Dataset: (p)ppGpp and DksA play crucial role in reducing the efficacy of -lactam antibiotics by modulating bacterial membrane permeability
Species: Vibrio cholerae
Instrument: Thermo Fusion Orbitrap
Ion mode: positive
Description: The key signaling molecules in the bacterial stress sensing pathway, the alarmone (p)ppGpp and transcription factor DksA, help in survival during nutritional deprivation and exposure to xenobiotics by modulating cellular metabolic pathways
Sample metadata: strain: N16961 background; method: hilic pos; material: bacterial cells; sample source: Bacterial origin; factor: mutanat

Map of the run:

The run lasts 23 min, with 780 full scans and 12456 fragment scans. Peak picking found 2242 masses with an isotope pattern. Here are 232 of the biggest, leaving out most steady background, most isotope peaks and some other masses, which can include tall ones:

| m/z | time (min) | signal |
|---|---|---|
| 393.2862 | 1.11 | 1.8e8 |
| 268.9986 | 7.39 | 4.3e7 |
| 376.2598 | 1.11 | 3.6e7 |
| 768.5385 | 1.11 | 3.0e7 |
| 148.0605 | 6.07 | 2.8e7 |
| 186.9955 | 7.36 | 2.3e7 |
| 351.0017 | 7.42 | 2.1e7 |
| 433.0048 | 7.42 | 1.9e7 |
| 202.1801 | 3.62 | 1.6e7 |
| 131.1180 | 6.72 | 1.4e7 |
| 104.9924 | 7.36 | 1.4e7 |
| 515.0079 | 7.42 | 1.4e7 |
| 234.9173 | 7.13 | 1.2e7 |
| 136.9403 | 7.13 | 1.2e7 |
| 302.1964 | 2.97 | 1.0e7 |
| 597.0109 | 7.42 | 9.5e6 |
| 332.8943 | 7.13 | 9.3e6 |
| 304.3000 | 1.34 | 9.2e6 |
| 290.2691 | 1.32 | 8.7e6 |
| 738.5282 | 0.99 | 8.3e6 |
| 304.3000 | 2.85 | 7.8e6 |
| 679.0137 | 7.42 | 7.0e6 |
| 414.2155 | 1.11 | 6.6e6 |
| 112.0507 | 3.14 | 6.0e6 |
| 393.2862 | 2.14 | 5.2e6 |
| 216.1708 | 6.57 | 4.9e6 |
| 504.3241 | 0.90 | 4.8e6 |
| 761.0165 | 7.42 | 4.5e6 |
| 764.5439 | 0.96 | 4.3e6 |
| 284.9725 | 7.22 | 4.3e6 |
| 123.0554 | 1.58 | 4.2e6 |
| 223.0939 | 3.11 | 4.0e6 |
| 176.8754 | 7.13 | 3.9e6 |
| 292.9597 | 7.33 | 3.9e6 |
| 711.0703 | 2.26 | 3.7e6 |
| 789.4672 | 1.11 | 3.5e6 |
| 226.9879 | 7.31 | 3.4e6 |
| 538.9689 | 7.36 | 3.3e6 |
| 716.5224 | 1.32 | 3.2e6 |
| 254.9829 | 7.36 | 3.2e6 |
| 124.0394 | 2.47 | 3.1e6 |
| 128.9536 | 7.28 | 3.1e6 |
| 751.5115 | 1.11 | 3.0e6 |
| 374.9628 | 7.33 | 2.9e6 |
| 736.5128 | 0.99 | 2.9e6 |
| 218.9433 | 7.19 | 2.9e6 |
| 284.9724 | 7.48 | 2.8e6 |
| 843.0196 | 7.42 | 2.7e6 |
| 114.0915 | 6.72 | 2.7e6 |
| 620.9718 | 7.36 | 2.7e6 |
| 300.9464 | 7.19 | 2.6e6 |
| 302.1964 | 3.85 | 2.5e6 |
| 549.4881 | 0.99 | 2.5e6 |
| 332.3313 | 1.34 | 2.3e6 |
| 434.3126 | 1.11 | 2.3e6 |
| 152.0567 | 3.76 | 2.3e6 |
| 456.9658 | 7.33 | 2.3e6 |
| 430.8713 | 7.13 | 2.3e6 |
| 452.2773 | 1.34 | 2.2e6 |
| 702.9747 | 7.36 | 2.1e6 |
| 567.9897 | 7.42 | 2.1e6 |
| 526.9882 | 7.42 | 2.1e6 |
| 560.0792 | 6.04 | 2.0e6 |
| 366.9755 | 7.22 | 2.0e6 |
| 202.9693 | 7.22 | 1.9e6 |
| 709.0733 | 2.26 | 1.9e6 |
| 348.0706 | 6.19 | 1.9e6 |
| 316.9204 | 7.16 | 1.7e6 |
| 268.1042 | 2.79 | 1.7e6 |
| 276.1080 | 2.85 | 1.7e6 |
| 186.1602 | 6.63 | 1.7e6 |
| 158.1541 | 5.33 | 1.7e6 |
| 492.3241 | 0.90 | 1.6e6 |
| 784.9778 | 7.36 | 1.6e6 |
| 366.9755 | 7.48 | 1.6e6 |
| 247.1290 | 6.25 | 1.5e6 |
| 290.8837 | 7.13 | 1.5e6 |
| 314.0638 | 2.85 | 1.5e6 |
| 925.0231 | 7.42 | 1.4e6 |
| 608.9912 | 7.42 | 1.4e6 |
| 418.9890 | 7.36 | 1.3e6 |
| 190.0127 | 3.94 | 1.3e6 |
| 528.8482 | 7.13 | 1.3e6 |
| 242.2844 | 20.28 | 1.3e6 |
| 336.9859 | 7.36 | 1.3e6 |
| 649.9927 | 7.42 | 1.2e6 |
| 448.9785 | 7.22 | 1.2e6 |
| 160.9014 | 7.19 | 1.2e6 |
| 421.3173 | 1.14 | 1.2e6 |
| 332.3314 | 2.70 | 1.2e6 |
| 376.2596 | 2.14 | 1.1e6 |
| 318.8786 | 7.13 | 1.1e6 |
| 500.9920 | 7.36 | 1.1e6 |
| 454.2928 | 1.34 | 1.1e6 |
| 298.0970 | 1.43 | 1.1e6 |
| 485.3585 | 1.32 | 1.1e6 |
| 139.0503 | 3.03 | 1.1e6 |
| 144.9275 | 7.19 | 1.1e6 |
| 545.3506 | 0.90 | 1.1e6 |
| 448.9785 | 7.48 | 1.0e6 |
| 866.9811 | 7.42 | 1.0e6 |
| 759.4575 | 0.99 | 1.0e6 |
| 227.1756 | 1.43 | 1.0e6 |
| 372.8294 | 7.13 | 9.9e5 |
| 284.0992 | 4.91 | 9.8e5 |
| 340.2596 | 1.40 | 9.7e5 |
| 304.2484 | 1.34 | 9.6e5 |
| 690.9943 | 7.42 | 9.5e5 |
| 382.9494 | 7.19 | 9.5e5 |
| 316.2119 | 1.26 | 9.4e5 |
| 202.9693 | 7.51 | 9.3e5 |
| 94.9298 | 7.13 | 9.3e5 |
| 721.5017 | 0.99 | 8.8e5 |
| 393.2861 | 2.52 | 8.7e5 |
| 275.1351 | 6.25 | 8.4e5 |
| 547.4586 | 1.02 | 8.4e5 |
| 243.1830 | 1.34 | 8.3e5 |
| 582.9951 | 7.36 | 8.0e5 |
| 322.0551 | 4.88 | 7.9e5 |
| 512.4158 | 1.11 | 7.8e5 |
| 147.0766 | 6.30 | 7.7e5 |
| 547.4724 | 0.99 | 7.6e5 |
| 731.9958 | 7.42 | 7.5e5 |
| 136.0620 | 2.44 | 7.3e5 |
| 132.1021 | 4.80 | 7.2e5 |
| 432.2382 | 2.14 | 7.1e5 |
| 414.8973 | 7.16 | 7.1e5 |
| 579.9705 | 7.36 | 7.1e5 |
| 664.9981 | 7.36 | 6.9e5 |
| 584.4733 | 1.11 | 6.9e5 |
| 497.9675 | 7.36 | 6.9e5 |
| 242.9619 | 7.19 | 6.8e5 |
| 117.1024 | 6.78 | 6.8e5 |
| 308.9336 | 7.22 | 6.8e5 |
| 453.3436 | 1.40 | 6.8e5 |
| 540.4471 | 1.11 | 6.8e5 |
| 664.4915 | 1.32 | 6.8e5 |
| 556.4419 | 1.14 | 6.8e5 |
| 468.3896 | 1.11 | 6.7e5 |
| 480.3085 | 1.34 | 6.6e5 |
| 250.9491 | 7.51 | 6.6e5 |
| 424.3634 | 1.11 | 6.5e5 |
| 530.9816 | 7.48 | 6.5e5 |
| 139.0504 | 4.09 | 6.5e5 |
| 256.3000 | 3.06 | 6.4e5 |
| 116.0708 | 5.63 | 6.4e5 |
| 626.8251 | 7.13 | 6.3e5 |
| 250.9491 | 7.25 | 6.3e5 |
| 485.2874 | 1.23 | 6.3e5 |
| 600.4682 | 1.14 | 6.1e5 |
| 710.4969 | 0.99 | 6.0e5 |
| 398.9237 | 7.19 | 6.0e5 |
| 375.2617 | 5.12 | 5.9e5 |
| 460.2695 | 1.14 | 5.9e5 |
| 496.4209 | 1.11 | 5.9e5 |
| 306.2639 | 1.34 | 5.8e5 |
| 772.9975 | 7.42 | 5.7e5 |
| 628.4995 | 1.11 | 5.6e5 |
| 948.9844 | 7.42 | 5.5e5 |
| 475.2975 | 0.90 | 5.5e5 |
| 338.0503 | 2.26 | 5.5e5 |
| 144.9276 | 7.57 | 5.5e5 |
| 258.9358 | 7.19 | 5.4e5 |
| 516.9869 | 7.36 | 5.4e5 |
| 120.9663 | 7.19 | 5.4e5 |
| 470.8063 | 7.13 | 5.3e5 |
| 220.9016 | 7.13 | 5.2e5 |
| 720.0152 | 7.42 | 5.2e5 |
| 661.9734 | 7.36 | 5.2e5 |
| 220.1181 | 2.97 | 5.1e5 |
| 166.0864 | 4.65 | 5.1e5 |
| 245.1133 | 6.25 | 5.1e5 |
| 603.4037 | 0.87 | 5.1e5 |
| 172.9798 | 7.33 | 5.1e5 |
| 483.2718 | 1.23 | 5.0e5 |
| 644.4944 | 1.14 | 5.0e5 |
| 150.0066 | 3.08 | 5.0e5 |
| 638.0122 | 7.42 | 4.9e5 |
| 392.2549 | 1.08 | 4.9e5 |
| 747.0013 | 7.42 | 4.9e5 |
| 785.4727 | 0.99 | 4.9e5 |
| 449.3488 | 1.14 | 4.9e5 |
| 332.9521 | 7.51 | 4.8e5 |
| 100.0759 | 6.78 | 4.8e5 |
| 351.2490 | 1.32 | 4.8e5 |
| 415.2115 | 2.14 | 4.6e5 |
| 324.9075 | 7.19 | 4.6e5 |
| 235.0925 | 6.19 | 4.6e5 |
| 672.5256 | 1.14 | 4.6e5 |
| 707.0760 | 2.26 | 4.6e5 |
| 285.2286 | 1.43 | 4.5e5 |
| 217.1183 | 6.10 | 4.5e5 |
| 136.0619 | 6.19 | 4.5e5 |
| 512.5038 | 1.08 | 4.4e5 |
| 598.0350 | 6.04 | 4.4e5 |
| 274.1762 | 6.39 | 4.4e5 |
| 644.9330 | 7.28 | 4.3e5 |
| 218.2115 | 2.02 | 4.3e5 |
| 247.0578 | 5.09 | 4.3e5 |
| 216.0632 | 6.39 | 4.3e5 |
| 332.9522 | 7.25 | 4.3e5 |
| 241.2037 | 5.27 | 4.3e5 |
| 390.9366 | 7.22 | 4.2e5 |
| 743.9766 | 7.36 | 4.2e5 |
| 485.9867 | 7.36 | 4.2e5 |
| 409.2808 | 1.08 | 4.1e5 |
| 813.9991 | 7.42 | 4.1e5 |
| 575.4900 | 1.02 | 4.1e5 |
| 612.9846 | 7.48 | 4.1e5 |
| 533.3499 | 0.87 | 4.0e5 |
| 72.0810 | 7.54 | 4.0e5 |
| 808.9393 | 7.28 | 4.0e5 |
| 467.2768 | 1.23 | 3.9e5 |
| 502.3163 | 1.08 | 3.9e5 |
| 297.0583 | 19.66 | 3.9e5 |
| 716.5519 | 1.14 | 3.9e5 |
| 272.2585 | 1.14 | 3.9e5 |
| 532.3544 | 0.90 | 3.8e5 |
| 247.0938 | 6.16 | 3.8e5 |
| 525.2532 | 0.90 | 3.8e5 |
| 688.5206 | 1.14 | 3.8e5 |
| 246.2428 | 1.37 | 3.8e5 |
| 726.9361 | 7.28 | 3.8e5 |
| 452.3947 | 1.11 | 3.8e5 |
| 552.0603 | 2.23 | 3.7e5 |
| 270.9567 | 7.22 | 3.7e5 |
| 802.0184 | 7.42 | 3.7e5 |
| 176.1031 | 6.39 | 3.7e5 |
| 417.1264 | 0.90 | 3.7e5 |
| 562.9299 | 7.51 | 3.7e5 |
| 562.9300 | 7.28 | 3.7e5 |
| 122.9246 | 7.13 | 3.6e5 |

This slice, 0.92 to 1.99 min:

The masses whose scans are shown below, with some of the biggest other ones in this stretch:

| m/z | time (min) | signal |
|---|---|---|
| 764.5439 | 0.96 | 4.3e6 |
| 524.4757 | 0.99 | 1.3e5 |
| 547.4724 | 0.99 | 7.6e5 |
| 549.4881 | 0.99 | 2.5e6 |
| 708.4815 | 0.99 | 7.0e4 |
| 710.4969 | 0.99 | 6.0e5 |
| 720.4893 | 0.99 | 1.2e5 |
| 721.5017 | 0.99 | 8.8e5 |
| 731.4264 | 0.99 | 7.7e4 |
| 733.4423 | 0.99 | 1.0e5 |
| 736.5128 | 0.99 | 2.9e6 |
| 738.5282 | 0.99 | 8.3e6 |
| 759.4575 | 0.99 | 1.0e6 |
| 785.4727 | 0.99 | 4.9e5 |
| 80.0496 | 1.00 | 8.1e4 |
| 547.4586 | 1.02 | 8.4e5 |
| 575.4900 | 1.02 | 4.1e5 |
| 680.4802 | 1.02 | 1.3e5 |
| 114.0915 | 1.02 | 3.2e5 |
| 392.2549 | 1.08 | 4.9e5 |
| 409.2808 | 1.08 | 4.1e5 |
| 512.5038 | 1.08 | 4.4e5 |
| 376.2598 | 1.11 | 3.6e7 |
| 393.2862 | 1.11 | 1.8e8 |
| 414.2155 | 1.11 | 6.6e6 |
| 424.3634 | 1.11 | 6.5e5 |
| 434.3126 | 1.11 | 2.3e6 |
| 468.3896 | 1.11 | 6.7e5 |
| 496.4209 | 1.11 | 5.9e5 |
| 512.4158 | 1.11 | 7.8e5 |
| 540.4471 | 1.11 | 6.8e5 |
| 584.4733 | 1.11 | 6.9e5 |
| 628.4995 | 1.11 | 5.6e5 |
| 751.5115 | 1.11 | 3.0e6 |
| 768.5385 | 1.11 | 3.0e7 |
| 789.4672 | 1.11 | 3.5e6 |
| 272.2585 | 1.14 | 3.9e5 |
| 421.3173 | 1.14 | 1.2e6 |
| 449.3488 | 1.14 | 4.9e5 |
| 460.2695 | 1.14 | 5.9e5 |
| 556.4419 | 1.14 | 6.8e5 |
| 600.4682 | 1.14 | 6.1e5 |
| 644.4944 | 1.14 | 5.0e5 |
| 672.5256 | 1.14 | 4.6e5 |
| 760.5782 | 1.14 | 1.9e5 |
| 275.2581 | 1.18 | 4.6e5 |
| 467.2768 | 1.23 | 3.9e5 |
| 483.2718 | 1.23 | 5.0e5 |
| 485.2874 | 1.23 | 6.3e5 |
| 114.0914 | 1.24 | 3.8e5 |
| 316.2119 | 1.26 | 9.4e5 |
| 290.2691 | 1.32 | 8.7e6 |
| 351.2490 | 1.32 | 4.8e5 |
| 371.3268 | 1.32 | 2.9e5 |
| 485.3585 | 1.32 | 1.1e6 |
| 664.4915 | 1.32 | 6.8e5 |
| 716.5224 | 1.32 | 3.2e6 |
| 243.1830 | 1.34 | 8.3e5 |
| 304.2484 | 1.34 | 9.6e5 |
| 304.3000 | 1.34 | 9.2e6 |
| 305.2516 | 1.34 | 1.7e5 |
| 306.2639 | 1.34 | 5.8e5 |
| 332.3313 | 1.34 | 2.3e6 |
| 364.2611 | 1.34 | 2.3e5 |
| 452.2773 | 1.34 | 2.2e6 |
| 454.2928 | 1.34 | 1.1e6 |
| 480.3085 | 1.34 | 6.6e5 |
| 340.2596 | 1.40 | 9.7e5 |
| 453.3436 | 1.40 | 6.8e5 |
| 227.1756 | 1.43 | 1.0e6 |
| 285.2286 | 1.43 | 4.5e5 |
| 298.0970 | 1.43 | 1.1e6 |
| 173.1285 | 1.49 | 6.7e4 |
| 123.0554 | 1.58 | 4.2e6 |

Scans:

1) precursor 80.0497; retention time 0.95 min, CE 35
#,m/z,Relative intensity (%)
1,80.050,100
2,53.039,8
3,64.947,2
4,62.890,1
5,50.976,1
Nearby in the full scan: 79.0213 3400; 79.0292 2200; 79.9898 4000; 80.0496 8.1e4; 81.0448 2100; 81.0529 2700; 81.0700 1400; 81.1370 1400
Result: The ion is C5H6N+.
Assigned peaks:
  m/z 80.050 C5H6N+ precursor
  m/z 53.039 C4H5+

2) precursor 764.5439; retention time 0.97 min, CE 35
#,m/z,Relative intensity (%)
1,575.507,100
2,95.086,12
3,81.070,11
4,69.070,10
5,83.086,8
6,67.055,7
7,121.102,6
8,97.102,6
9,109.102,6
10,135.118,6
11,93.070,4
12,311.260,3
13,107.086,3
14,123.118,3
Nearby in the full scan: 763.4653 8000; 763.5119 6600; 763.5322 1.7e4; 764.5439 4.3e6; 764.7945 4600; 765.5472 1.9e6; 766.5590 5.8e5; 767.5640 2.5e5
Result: Lipid: PG 34:2 (C40H75O10P, [M+NH4]+). Only the total of carbons and double bonds is known.
Assigned peaks:
  m/z 575.507 C37H67O4+
  m/z 135.118 C10H15+
  m/z 121.102 C9H13+
  m/z 109.102 C8H13+
  m/z 97.102 C7H13+
  m/z 95.086 C7H11+
  m/z 93.070 C7H9+
  m/z 83.086 C6H11+
  m/z 81.070 C6H9+
  m/z 69.070 C5H9+
  m/z 67.055 C5H7+

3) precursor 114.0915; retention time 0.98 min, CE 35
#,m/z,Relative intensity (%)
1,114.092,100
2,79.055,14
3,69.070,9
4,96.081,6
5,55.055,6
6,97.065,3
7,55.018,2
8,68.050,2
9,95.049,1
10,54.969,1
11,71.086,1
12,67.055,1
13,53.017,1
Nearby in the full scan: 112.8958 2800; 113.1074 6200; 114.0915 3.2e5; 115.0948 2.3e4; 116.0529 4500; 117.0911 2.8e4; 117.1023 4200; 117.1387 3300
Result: The ion is C6H12NO+.
Assigned peaks:
  m/z 114.092 C6H12NO+ precursor
  m/z 97.065 C6H9O+
  m/z 96.081 C6H10N+
  m/z 79.055 C6H7+
  m/z 71.086 C5H11+
  m/z 69.070 C5H9+
  m/z 68.050 C4H6N+
  m/z 67.055 C5H7+
  m/z 55.055 C4H7+
  m/z 55.018 C3H3O+

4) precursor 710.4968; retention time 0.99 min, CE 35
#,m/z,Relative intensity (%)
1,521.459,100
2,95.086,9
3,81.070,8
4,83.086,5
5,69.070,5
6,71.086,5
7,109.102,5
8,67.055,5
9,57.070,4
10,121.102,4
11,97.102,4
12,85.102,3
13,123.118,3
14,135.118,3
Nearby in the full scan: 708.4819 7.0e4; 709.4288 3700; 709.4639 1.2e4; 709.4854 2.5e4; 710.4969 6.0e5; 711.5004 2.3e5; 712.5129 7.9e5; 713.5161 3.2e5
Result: Level 3: PG 30:1 | C36H69O10P | [M+NH4]+. Sum composition; the individual chains are not resolved.
Assigned peaks:
  m/z 521.459 C33H61O4+
  m/z 109.102 C8H13+
  m/z 95.086 C7H11+
  m/z 83.086 C6H11+
  m/z 81.070 C6H9+
  m/z 71.086 C5H11+
  m/z 69.070 C5H9+
  m/z 67.055 C5H7+
  m/z 57.070 C4H9+

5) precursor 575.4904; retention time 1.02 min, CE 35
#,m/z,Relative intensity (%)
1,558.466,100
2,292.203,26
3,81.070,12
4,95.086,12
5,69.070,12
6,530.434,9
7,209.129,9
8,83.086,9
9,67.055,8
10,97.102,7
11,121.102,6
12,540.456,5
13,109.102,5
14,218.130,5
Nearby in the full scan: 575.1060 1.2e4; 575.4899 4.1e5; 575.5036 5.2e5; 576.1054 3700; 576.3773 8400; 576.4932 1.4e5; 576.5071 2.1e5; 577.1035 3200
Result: Ion C34H63N4O3+, likely [M+NH4]+ of C34H59N3O3; structure open. The spectrum may be mixed.
Possible structures for C34H59N3O3 [M+NH4]+ (probability):
  CCCCCCCCCCCCCCCCCC(=O)Nc1cc(NC(=O)C(C)(C)C)cc(NC(=O)C(C)(C)C)c1 (in silico): 0.10
  other: 0.90
Assigned peaks:
  m/z 558.466 C34H60N3O3+
  m/z 540.456 C34H58N3O2+
  m/z 530.434 C32H56N3O3+
  m/z 292.203 C16H26N3O2+
  m/z 218.130 C12H16N3O+
  m/z 209.129 C11H17N2O2+
  m/z 121.102 C9H13+
  m/z 109.102 C8H13+
  m/z 97.102 C7H13+
  m/z 95.086 C7H11+
  m/z 83.086 C6H11+
  m/z 81.070 C6H9+
  m/z 69.070 C5H9+
  m/z 67.055 C5H7+

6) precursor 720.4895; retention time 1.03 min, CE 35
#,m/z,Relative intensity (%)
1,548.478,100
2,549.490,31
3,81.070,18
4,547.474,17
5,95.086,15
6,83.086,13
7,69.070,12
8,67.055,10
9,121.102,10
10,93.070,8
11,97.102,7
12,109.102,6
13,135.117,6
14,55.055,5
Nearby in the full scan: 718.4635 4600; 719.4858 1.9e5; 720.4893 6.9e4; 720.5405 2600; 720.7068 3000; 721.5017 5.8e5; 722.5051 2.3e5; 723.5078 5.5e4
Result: The ion is C38H72O10P+. Likely class: Glycerophospholipids. The selected precursor is its M+1 isotope peak.

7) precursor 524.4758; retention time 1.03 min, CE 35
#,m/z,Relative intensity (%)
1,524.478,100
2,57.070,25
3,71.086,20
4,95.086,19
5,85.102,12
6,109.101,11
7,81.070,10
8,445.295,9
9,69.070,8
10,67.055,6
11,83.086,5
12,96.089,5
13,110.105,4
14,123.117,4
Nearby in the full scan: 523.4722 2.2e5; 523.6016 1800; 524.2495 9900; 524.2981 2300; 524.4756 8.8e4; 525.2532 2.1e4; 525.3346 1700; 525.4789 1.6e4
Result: Tentative composition C33H63O4+.

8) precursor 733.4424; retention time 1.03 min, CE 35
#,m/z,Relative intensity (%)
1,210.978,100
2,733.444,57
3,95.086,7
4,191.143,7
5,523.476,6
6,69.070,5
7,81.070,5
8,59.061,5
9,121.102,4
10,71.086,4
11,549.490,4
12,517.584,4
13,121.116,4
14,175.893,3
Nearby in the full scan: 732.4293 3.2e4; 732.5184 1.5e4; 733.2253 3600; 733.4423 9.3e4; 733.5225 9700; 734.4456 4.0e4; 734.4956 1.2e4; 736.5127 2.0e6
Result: Unassigned.

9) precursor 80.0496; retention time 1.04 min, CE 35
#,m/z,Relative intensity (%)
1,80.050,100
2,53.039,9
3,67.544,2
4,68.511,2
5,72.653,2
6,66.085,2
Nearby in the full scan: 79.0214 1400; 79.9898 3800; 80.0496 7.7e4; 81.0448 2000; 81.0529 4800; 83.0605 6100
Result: The ion is C5H6N+. This scan alone may not settle the call.
Assigned peaks:
  m/z 80.050 C5H6N+ precursor
  m/z 53.039 C4H5+

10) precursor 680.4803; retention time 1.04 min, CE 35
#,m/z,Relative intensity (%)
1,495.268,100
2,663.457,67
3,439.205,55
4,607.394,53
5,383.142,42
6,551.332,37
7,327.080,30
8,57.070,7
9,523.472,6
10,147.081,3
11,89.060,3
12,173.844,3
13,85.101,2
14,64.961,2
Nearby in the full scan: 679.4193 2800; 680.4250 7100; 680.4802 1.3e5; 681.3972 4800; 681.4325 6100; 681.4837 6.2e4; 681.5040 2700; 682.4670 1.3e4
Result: Likely Tris(2,4-di-tert-butylphenyl)phosphate, CC(C)(C)c1ccc(OP(=O)(Oc2ccc(C(C)(C)C)cc2C(C)(C)C)Oc2ccc(C(C)(C)C)cc2C(C)(C)C)c(C(C)(C)C)c1 (C42H63O4P, [M+NH4]+). Likely class: Organic phosphoric acids and derivatives.
Possible structures for C42H63O4P [M+NH4]+ (probability):
  Tris(2,4-di-tert-butylphenyl)phosphate, CC(C)(C)c1ccc(OP(=O)(Oc2ccc(C(C)(C)C)cc2C(C)(C)C)Oc2ccc(C(C)(C)C)cc2C(C)(C)C)c(C(C)(C)C)c1: 0.84
  other: 0.16
Assigned peaks:
  m/z 663.457 C42H64O4P+
  m/z 607.394 C38H56O4P+
  m/z 551.332 C34H48O4P+
  m/z 495.268 C30H40O4P+
  m/z 439.205 C26H32O4P+
  m/z 383.142 C22H24O4P+
  m/z 327.080 C18H16O4P+
  m/z 57.070 C4H9+ (*C(C)(C)C)

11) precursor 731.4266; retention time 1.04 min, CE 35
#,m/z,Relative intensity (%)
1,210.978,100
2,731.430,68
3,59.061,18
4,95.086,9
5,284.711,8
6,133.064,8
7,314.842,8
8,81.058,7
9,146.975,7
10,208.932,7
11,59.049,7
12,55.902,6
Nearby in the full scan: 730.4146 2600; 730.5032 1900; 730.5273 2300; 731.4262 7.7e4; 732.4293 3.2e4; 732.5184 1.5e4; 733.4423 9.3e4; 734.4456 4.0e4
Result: Appears at about the same time as scan 4, and together they fit one molecule, C36H69O10P, as [M+NH4]+ there and [M+K]+ here. The ion is then C36H69KO10P+.
Assigned peaks:
  m/z 731.430 C36H69KO10P+ precursor
  m/z 210.978 C3H9KO6P+
  m/z 95.086 C7H11+
  m/z 59.049 C3H7O+

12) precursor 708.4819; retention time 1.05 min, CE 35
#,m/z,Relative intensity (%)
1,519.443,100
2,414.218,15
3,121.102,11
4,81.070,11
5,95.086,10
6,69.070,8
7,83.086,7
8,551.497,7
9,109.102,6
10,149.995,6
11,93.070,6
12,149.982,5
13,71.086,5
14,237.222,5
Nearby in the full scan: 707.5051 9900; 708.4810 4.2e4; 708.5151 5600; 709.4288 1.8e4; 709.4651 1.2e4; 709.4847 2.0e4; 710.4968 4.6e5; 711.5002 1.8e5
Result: Lipid: PG 30:2 (C36H67O10P, [M+NH4]+).
Assigned peaks:
  m/z 519.443 C33H59O4+
  m/z 237.222 C16H29O+
  m/z 149.995 C3H5NO4P+
  m/z 121.102 C9H13+
  m/z 109.102 C8H13+
  m/z 95.086 C7H11+
  m/z 93.070 C7H9+
  m/z 83.086 C6H11+
  m/z 81.070 C6H9+
  m/z 71.086 C5H11+
  m/z 69.070 C5H9+

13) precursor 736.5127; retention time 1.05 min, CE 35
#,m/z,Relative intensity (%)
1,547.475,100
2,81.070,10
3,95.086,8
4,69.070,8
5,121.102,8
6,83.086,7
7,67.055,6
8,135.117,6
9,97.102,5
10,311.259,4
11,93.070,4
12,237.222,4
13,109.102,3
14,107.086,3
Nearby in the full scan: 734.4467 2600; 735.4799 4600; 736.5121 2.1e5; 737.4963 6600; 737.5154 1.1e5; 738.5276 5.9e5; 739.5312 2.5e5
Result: Fragments are those of a phosphatidylglycerol (or its isomer BMP). Mass fits PG 32:2, C38H71O10P, as [M+NH4]+. Sum composition; the individual chains are not resolved.
Assigned peaks:
  m/z 547.475 C35H63O4+
  m/z 311.259 C19H35O3+
  m/z 237.222 C16H29O+
  m/z 135.117 C10H15+
  m/z 121.102 C9H13+
  m/z 97.102 C7H13+
  m/z 95.086 C7H11+
  m/z 93.070 C7H9+
  m/z 83.086 C6H11+
  m/z 81.070 C6H9+
  m/z 69.070 C5H9+
  m/z 67.055 C5H7+

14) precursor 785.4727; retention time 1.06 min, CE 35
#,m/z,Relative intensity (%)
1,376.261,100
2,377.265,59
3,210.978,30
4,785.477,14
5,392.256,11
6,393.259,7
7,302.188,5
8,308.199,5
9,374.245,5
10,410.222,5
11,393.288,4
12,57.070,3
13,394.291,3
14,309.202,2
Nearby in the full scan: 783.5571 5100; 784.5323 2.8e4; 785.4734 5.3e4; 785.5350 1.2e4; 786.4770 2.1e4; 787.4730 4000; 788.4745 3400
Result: Elutes with scan 2, and together they fit one molecule, C40H75O10P, as [M+NH4]+ there and [M+K]+ here. The ion is then C40H75KO10P+.
Assigned peaks:
  m/z 785.477 C40H75KO10P+ precursor
  m/z 393.288 C20H41O7+
  m/z 392.256 C23H36O5+•
  m/z 376.261 C23H36O4+•
  m/z 210.978 C3H9KO6P+

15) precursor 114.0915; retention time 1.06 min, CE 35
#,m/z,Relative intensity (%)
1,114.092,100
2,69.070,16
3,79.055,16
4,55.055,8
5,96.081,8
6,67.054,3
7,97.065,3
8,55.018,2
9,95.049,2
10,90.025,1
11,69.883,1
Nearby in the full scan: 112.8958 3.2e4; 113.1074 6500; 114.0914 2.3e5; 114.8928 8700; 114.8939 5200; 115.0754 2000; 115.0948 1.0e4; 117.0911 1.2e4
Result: The ion is C6H12NO+.
Assigned peaks:
  m/z 114.092 C6H12NO+ precursor
  m/z 97.065 C6H9O+
  m/z 96.081 C6H10N+
  m/z 79.055 C6H7+
  m/z 69.070 C5H9+
  m/z 67.054 C5H7+
  m/z 55.055 C4H7+
  m/z 55.018 C3H3O+

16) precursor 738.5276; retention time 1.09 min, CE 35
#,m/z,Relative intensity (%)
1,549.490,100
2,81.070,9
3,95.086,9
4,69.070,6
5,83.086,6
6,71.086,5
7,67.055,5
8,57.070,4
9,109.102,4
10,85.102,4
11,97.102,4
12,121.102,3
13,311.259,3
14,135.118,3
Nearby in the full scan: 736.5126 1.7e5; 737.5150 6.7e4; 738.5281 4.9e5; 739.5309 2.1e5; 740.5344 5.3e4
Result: Level 3: PG 32:1 | C38H73O10P | [M+NH4]+. Only the total of carbons and double bonds is known.
Assigned peaks:
  m/z 549.490 C35H65O4+
  m/z 109.102 C8H13+
  m/z 95.086 C7H11+
  m/z 83.086 C6H11+
  m/z 81.070 C6H9+
  m/z 71.086 C5H11+
  m/z 69.070 C5H9+
  m/z 67.055 C5H7+
  m/z 57.070 C4H9+

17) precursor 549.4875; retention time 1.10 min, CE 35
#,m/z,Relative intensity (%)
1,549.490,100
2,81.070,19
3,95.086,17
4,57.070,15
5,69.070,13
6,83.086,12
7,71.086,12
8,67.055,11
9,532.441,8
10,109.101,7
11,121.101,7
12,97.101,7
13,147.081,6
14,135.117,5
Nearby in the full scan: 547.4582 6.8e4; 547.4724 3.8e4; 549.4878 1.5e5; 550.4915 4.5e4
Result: Appears at about the same time as scan 16, whose fragments include this mass, so it may be a piece broken off in the ion source. From this scan alone: The ion is C35H65O4+. Likely class: Glycerolipids.
Assigned peaks:
  m/z 549.490 C35H65O4+ precursor
  m/z 147.081 C10H11O+
  m/z 135.117 C10H15+
  m/z 121.101 C9H13+
  m/z 109.101 C8H13+
  m/z 97.101 C7H13+
  m/z 95.086 C7H11+
  m/z 83.086 C6H11+
  m/z 81.070 C6H9+
  m/z 71.086 C5H11+
  m/z 69.070 C5H9+
  m/z 67.055 C5H7+
  m/z 57.070 C4H9+

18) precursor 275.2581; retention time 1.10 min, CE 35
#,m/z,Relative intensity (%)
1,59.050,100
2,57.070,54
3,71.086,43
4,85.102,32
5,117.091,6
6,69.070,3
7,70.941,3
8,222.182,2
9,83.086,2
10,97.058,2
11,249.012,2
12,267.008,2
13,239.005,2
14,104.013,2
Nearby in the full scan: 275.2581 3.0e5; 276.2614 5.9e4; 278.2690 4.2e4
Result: Ion C16H35O3+, likely [M+H]+ of C16H34O3; structure open.
Possible structures for C16H34O3 [M+H]+ (probability):
  1-(1-decoxypropan-2-yloxy)propan-2-ol, CCCCCCCCCCOCC(C)OCC(C)O: 0.11
  CC(C)CCCC(C)CCOCC(C)OCC(C)O (in silico): 0.08
  other: 0.81
Assigned peaks:
  m/z 117.091 C6H13O2+
  m/z 85.102 C6H13+
  m/z 71.086 C5H11+
  m/z 59.050 C3H7O+
  m/z 57.070 C4H9+

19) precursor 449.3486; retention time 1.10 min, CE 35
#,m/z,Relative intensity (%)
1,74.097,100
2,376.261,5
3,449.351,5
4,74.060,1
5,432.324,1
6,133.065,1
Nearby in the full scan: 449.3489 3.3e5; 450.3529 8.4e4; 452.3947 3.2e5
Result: Formula C25H44N4O3 ([M+H]+), rings plus double bonds: 6. No structure assigned.
Assigned peaks:
  m/z 449.351 C25H45N4O3+ precursor
  m/z 376.261 C21H34N3O3+
  m/z 74.097 C4H12N+

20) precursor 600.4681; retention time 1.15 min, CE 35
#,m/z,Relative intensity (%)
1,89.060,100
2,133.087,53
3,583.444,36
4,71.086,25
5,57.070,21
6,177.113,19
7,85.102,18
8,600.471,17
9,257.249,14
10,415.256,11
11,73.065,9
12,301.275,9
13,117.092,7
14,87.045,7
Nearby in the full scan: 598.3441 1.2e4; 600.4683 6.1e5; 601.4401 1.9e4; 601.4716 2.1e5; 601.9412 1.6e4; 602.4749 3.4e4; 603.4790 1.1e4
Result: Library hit: Polidocanol; C30H62O10; [M+NH4]+; CCCCCCCCCCCCOCCOCCOCCOCCOCCOCCOCCOCCOCCO. Chain isomers are possible. Belongs to Organic oxygen compounds > Organooxygen compounds.
Assigned peaks:
  m/z 600.471 C30H66NO10+ precursor
  m/z 583.444 C30H63O10+
  m/z 415.256 C18H39O10+
  m/z 301.275 C18H37O3+
  m/z 257.249 C16H33O2+
  m/z 177.113 C8H17O4+
  m/z 133.087 C6H13O3+
  m/z 117.092 C6H13O2+
  m/z 89.060 C4H9O2+
  m/z 87.045 C4H7O2+
  m/z 85.102 C6H13+
  m/z 73.065 C4H9O+
  m/z 71.086 C5H11+
  m/z 57.070 C4H9+

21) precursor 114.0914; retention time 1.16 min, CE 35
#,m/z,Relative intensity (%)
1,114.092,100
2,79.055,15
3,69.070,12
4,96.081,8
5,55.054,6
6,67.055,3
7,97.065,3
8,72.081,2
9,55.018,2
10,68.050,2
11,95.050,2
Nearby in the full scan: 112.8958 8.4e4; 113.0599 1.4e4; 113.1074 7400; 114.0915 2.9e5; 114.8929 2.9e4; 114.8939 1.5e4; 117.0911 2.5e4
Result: The ion is C6H12NO+.
Assigned peaks:
  m/z 114.092 C6H12NO+ precursor
  m/z 97.065 C6H9O+
  m/z 96.081 C6H10N+
  m/z 79.055 C6H7+
  m/z 72.081 C4H10N+
  m/z 69.070 C5H9+
  m/z 68.050 C4H6N+
  m/z 67.055 C5H7+
  m/z 55.054 C4H7+
  m/z 55.018 C3H3O+

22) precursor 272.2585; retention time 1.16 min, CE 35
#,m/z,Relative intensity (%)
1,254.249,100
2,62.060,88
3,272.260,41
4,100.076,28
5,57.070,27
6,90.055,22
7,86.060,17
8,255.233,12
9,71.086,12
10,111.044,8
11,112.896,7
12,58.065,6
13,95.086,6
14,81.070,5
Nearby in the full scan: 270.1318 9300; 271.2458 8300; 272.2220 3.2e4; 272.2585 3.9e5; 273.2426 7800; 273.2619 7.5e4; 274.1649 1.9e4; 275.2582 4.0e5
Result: [M+H]+ of NAE 14:0, C16H33NO2 (rule-based lipid annotation).
Assigned peaks:
  m/z 272.260 C16H34NO2+ precursor
  m/z 255.233 C16H31O2+
  m/z 254.249 C16H32NO+
  m/z 100.076 C5H10NO+
  m/z 95.086 C7H11+
  m/z 90.055 C3H8NO2+
  m/z 86.060 C4H8NO+
  m/z 81.070 C6H9+
  m/z 71.086 C5H11+
  m/z 62.060 C2H8NO+
  m/z 58.065 C3H8N+
  m/z 57.070 C4H9+

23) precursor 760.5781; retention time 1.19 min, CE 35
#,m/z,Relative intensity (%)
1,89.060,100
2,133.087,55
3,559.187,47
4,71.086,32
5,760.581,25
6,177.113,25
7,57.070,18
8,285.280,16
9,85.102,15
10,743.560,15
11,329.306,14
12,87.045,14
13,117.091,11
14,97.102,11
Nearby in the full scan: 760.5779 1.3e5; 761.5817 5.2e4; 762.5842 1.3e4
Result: Ion C38H82NO13+, likely [M+NH4]+ of C38H78O13; structure open. Likely class: Organooxygen compounds.
Possible structures for C38H78O13 [M+NH4]+ (probability):
  CCCCCCCCCCCCCCOCCOCCOCCOCCOCCOCCOCCOCCOCCOCCOCCOCCO: 0.52
  other: 0.48
Assigned peaks:
  m/z 760.581 C38H82NO13+ precursor
  m/z 329.306 C20H41O3+
  m/z 285.280 C18H37O2+
  m/z 177.113 C8H17O4+
  m/z 133.087 C6H13O3+
  m/z 117.091 C6H13O2+
  m/z 97.102 C7H13+
  m/z 89.060 C4H9O2+
  m/z 87.045 C4H7O2+
  m/z 85.102 C6H13+
  m/z 71.086 C5H11+
  m/z 57.070 C4H9+

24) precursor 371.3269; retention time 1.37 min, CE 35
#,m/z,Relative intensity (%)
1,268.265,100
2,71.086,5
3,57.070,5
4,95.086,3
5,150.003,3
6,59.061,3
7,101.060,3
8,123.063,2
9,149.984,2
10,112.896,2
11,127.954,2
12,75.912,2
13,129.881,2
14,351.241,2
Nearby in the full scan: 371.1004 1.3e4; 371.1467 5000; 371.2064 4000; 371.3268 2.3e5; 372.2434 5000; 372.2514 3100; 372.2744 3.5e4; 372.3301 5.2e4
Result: The ion is C21H43N2O3+. Likely class: Carboxylic acids and derivatives.
Assigned peaks:
  m/z 268.265 C17H34NO+
  m/z 71.086 C5H11+
  m/z 57.070 C4H9+

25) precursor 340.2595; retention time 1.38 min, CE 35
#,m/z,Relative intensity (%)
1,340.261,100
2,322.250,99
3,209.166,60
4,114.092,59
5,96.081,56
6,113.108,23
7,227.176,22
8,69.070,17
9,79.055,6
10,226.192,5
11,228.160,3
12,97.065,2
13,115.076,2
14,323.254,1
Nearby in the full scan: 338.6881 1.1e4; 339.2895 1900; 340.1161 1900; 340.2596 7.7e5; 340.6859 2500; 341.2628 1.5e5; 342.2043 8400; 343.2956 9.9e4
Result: The ion is C18H34N3O3+. Likely class: Lactams.
Assigned peaks:
  m/z 340.261 C18H34N3O3+ precursor
  m/z 322.250 C18H32N3O2+
  m/z 227.176 C12H23N2O2+
  m/z 226.192 C12H24N3O+
  m/z 209.166 C12H21N2O+
  m/z 114.092 C6H12NO+
  m/z 113.108 C6H13N2+
  m/z 96.081 C6H10N+
  m/z 79.055 C6H7+
  m/z 69.070 C5H9+

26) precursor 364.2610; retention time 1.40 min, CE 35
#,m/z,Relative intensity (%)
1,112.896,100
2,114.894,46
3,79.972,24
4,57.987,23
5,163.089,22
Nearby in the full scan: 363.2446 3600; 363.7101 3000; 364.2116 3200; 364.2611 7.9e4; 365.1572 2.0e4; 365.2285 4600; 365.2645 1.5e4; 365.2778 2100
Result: Tentative composition C18H39NO4P+. Possibly formed in the source. Some main peaks are unassigned, so the spectrum may be mixed.

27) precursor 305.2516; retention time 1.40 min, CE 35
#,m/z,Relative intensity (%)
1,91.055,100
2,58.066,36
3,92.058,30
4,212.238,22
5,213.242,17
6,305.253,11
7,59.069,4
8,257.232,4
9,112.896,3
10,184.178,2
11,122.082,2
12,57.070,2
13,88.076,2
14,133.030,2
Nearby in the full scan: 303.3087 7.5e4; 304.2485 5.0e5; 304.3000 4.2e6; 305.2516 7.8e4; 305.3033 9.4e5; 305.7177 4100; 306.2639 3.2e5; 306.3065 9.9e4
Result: No confident match or formula. The spectrum may be mixed.

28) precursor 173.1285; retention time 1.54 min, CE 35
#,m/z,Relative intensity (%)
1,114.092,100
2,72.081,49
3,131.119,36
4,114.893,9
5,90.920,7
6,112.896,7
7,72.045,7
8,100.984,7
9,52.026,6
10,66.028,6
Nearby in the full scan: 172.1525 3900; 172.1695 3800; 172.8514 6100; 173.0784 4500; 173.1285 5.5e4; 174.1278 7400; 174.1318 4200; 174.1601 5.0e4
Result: Likely N-(4-acetamidobutyl)acetamide, CC(=O)NCCCCNC(C)=O (C8H16N2O2, [M+H]+). Likely class: Carboxylic acids and derivatives.
Possible structures for C8H16N2O2 [M+H]+ (probability):
  N-(4-acetamidobutyl)acetamide, CC(=O)NCCCCNC(C)=O: 0.76
  other: 0.24
Assigned peaks:
  m/z 131.119 C6H15N2O+
  m/z 114.092 C6H12NO+ (*CCCCNC(C)=O)
  m/z 72.081 C4H10N+
  m/z 72.045 C3H6NO+

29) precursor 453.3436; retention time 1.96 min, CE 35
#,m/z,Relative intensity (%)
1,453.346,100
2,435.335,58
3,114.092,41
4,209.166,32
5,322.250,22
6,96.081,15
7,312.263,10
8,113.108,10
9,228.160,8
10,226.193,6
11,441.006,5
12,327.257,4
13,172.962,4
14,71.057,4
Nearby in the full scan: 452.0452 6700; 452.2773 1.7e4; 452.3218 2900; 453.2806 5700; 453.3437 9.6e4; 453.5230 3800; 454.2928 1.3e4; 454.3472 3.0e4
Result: The ion is C24H45N4O4+. Likely class: Lactams.
Assigned peaks:
  m/z 453.346 C24H45N4O4+ precursor
  m/z 435.335 C24H43N4O3+
  m/z 322.250 C18H32N3O2+
  m/z 228.160 C12H22NO3+
  m/z 226.193 C12H24N3O+
  m/z 209.166 C12H21N2O+
  m/z 114.092 C6H12NO+
  m/z 113.108 C6H13N2+
  m/z 96.081 C6H10N+

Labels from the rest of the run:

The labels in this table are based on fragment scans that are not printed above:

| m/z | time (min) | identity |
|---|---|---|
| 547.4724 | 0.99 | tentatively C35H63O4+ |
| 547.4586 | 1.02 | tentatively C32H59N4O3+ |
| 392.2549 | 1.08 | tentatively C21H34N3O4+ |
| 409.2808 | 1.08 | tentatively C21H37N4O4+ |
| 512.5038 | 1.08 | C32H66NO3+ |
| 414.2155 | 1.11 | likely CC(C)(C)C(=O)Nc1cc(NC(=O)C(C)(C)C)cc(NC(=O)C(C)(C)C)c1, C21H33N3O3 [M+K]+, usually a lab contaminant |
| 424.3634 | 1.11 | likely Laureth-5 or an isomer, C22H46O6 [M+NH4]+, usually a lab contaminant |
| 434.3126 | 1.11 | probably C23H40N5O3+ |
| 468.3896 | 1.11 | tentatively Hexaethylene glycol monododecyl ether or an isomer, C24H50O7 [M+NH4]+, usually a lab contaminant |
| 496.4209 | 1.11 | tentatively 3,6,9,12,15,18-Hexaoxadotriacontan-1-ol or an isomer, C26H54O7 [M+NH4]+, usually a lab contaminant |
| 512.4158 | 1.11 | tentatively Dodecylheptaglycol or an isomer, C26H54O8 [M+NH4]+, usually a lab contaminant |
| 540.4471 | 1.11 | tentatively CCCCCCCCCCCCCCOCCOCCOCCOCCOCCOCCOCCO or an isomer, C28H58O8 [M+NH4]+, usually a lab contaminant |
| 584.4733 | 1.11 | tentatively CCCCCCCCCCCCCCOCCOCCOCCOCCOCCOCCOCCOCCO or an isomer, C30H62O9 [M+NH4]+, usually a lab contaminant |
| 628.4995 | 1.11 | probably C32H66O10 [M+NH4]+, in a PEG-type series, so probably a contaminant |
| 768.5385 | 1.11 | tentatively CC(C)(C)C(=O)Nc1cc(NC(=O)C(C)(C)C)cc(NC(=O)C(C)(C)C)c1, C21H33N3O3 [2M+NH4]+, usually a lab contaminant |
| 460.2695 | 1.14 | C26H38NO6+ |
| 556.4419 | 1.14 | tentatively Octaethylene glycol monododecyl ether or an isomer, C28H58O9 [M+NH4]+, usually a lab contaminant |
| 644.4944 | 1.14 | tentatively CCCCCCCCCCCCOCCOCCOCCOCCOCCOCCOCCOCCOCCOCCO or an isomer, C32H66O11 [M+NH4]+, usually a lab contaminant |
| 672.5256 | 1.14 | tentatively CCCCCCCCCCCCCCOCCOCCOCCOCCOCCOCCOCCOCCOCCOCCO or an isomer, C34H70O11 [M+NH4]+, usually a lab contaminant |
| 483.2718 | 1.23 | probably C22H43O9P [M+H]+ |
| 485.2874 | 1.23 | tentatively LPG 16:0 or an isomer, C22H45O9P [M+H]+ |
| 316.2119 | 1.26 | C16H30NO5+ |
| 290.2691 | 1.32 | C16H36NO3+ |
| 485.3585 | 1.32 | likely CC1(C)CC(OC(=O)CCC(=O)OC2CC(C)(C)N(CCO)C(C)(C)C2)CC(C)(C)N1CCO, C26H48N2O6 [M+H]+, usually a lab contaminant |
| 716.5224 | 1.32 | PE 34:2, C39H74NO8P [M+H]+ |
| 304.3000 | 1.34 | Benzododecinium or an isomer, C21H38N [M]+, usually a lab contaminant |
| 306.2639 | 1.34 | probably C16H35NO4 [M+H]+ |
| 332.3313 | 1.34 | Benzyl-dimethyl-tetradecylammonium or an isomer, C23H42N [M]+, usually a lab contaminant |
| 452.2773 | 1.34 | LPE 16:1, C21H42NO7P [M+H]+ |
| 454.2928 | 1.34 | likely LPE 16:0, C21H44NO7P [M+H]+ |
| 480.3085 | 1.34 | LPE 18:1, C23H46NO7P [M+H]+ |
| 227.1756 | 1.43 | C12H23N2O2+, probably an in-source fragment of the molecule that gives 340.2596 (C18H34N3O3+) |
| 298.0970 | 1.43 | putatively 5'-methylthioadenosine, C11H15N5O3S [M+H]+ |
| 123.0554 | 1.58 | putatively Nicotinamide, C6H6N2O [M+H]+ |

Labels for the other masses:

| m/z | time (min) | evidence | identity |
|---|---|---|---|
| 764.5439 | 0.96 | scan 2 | PG 34:2 or its isomer BMP, C40H75O10P [M+NH4]+ |
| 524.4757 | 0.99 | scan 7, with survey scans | probably an isotope peak of 523.4723 |
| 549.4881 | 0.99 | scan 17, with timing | C35H65O4+, probably an in-source fragment of the molecule that gives 738.5282 (PG 32:1 or its isomer BMP) |
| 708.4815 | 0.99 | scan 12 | PG 30:2 or its isomer BMP, C36H67O10P [M+NH4]+ |
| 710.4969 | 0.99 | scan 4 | PG 30:1 or its isomer BMP, C36H69O10P [M+NH4]+ |
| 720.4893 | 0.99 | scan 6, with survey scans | probably an isotope peak of 719.4859 |
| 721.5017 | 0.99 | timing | probably [M+H]+ of the molecule that gives 738.5282 (PG 32:1 or its isomer BMP) |
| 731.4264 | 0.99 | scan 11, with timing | probably [M+K]+ of the molecule that gives 710.4969 (PG 30:1 or its isomer BMP) |
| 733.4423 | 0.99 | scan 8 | not assigned |
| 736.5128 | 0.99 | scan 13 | PG 32:2 or its isomer BMP, C38H71O10P [M+NH4]+ |
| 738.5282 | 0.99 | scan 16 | PG 32:1 or its isomer BMP, C38H73O10P [M+NH4]+ |
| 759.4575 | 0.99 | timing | probably [M+K]+ of the molecule that gives 738.5282 (PG 32:1 or its isomer BMP) |
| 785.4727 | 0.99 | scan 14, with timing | probably [M+K]+ of the molecule that gives 764.5439 (PG 34:2 or its isomer BMP) |
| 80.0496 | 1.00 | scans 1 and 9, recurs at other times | C5H6N+ (perhaps background, or a peak's tail) |
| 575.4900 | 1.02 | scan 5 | probably C34H59N3O3 [M+NH4]+ (the spectrum may be mixed) |
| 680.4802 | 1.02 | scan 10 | likely Tris(2,4-di-tert-butylphenyl)phosphate, C42H63O4P [M+NH4]+, usually a lab contaminant |
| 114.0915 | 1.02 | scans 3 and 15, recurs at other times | C6H12NO+ (perhaps background, or a peak's tail) |
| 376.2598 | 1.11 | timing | probably [M+H]+ of the molecule that gives 414.2155 (C21H33N3O3), usually a lab contaminant |
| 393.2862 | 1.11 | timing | probably [M+NH4]+ of the molecule that gives 414.2155 (C21H33N3O3), usually a lab contaminant |
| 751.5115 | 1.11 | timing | probably [2M+H]+ of the molecule that gives 414.2155 (C21H33N3O3), usually a lab contaminant |
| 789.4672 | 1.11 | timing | probably [2M+K]+ of the molecule that gives 414.2155 (C21H33N3O3), usually a lab contaminant |
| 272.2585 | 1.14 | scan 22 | NAE 14:0, C16H33NO2 [M+H]+ |
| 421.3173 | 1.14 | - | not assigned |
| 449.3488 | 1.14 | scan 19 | probably C25H44N4O3 [M+H]+ |
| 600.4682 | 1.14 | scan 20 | putatively Polidocanol or an isomer, C30H62O10 [M+NH4]+, usually a lab contaminant |
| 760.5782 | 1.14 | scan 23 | probably C38H78O13 [M+NH4]+, in a PEG-type series, so probably a contaminant |
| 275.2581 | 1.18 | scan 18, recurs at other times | probably C16H34O3 [M+H]+ (perhaps background, or a peak's tail) |
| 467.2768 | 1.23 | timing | probably [M+H-H2O]+ of the molecule that gives 485.2874 (tentatively LPG 16:0 or an isomer) |
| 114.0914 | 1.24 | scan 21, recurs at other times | C6H12NO+ (perhaps background, or a peak's tail) |
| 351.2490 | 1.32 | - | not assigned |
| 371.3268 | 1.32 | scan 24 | C21H43N2O3+ |
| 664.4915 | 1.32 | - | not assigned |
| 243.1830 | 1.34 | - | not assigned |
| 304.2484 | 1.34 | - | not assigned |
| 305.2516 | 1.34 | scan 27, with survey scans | probably an isotope peak of 304.2484 |
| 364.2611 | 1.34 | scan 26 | tentatively C18H39NO4P+ (the spectrum may be mixed) |
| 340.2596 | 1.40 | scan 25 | C18H34N3O3+ |
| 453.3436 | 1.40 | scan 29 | C24H45N4O4+ |
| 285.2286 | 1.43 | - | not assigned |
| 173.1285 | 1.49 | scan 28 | likely N-(4-acetamidobutyl)acetamide, C8H16N2O2 [M+H]+ |

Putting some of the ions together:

- At 0.96 min, 2 masses probably come from one molecule, PG 34:2 or its isomer BMP (C40H75O10P): 764.5439 [M+NH4]+ and 785.4727 [M+K]+.
- At 0.99 min, 4 masses probably come from one molecule, PG 32:1 or its isomer BMP (C38H73O10P): 738.5282 [M+NH4]+, 721.5017 [M+H]+, 759.4575 [M+K]+ and 549.4881 fragment.
- At 0.99 min, 2 masses probably come from one molecule, PG 30:1 or its isomer BMP (C36H69O10P): 710.4969 [M+NH4]+ and 731.4264 [M+K]+.
- At 1.11 min, 5 masses probably come from one molecule, likely CC(C)(C)C(=O)Nc1cc(NC(=O)C(C)(C)C)cc(NC(=O)C(C)(C)C)c1 (C21H33N3O3), usually a lab contaminant: 414.2155 [M+K]+, 376.2598 [M+H]+, 393.2862 [M+NH4]+, 751.5115 [2M+H]+ and 789.4672 [2M+K]+.
- At 1.23 min, 2 masses probably come from one molecule, tentatively LPG 16:0 or an isomer (C22H45O9P): 485.2874 [M+H]+ and 467.2768 [M+H-H2O]+.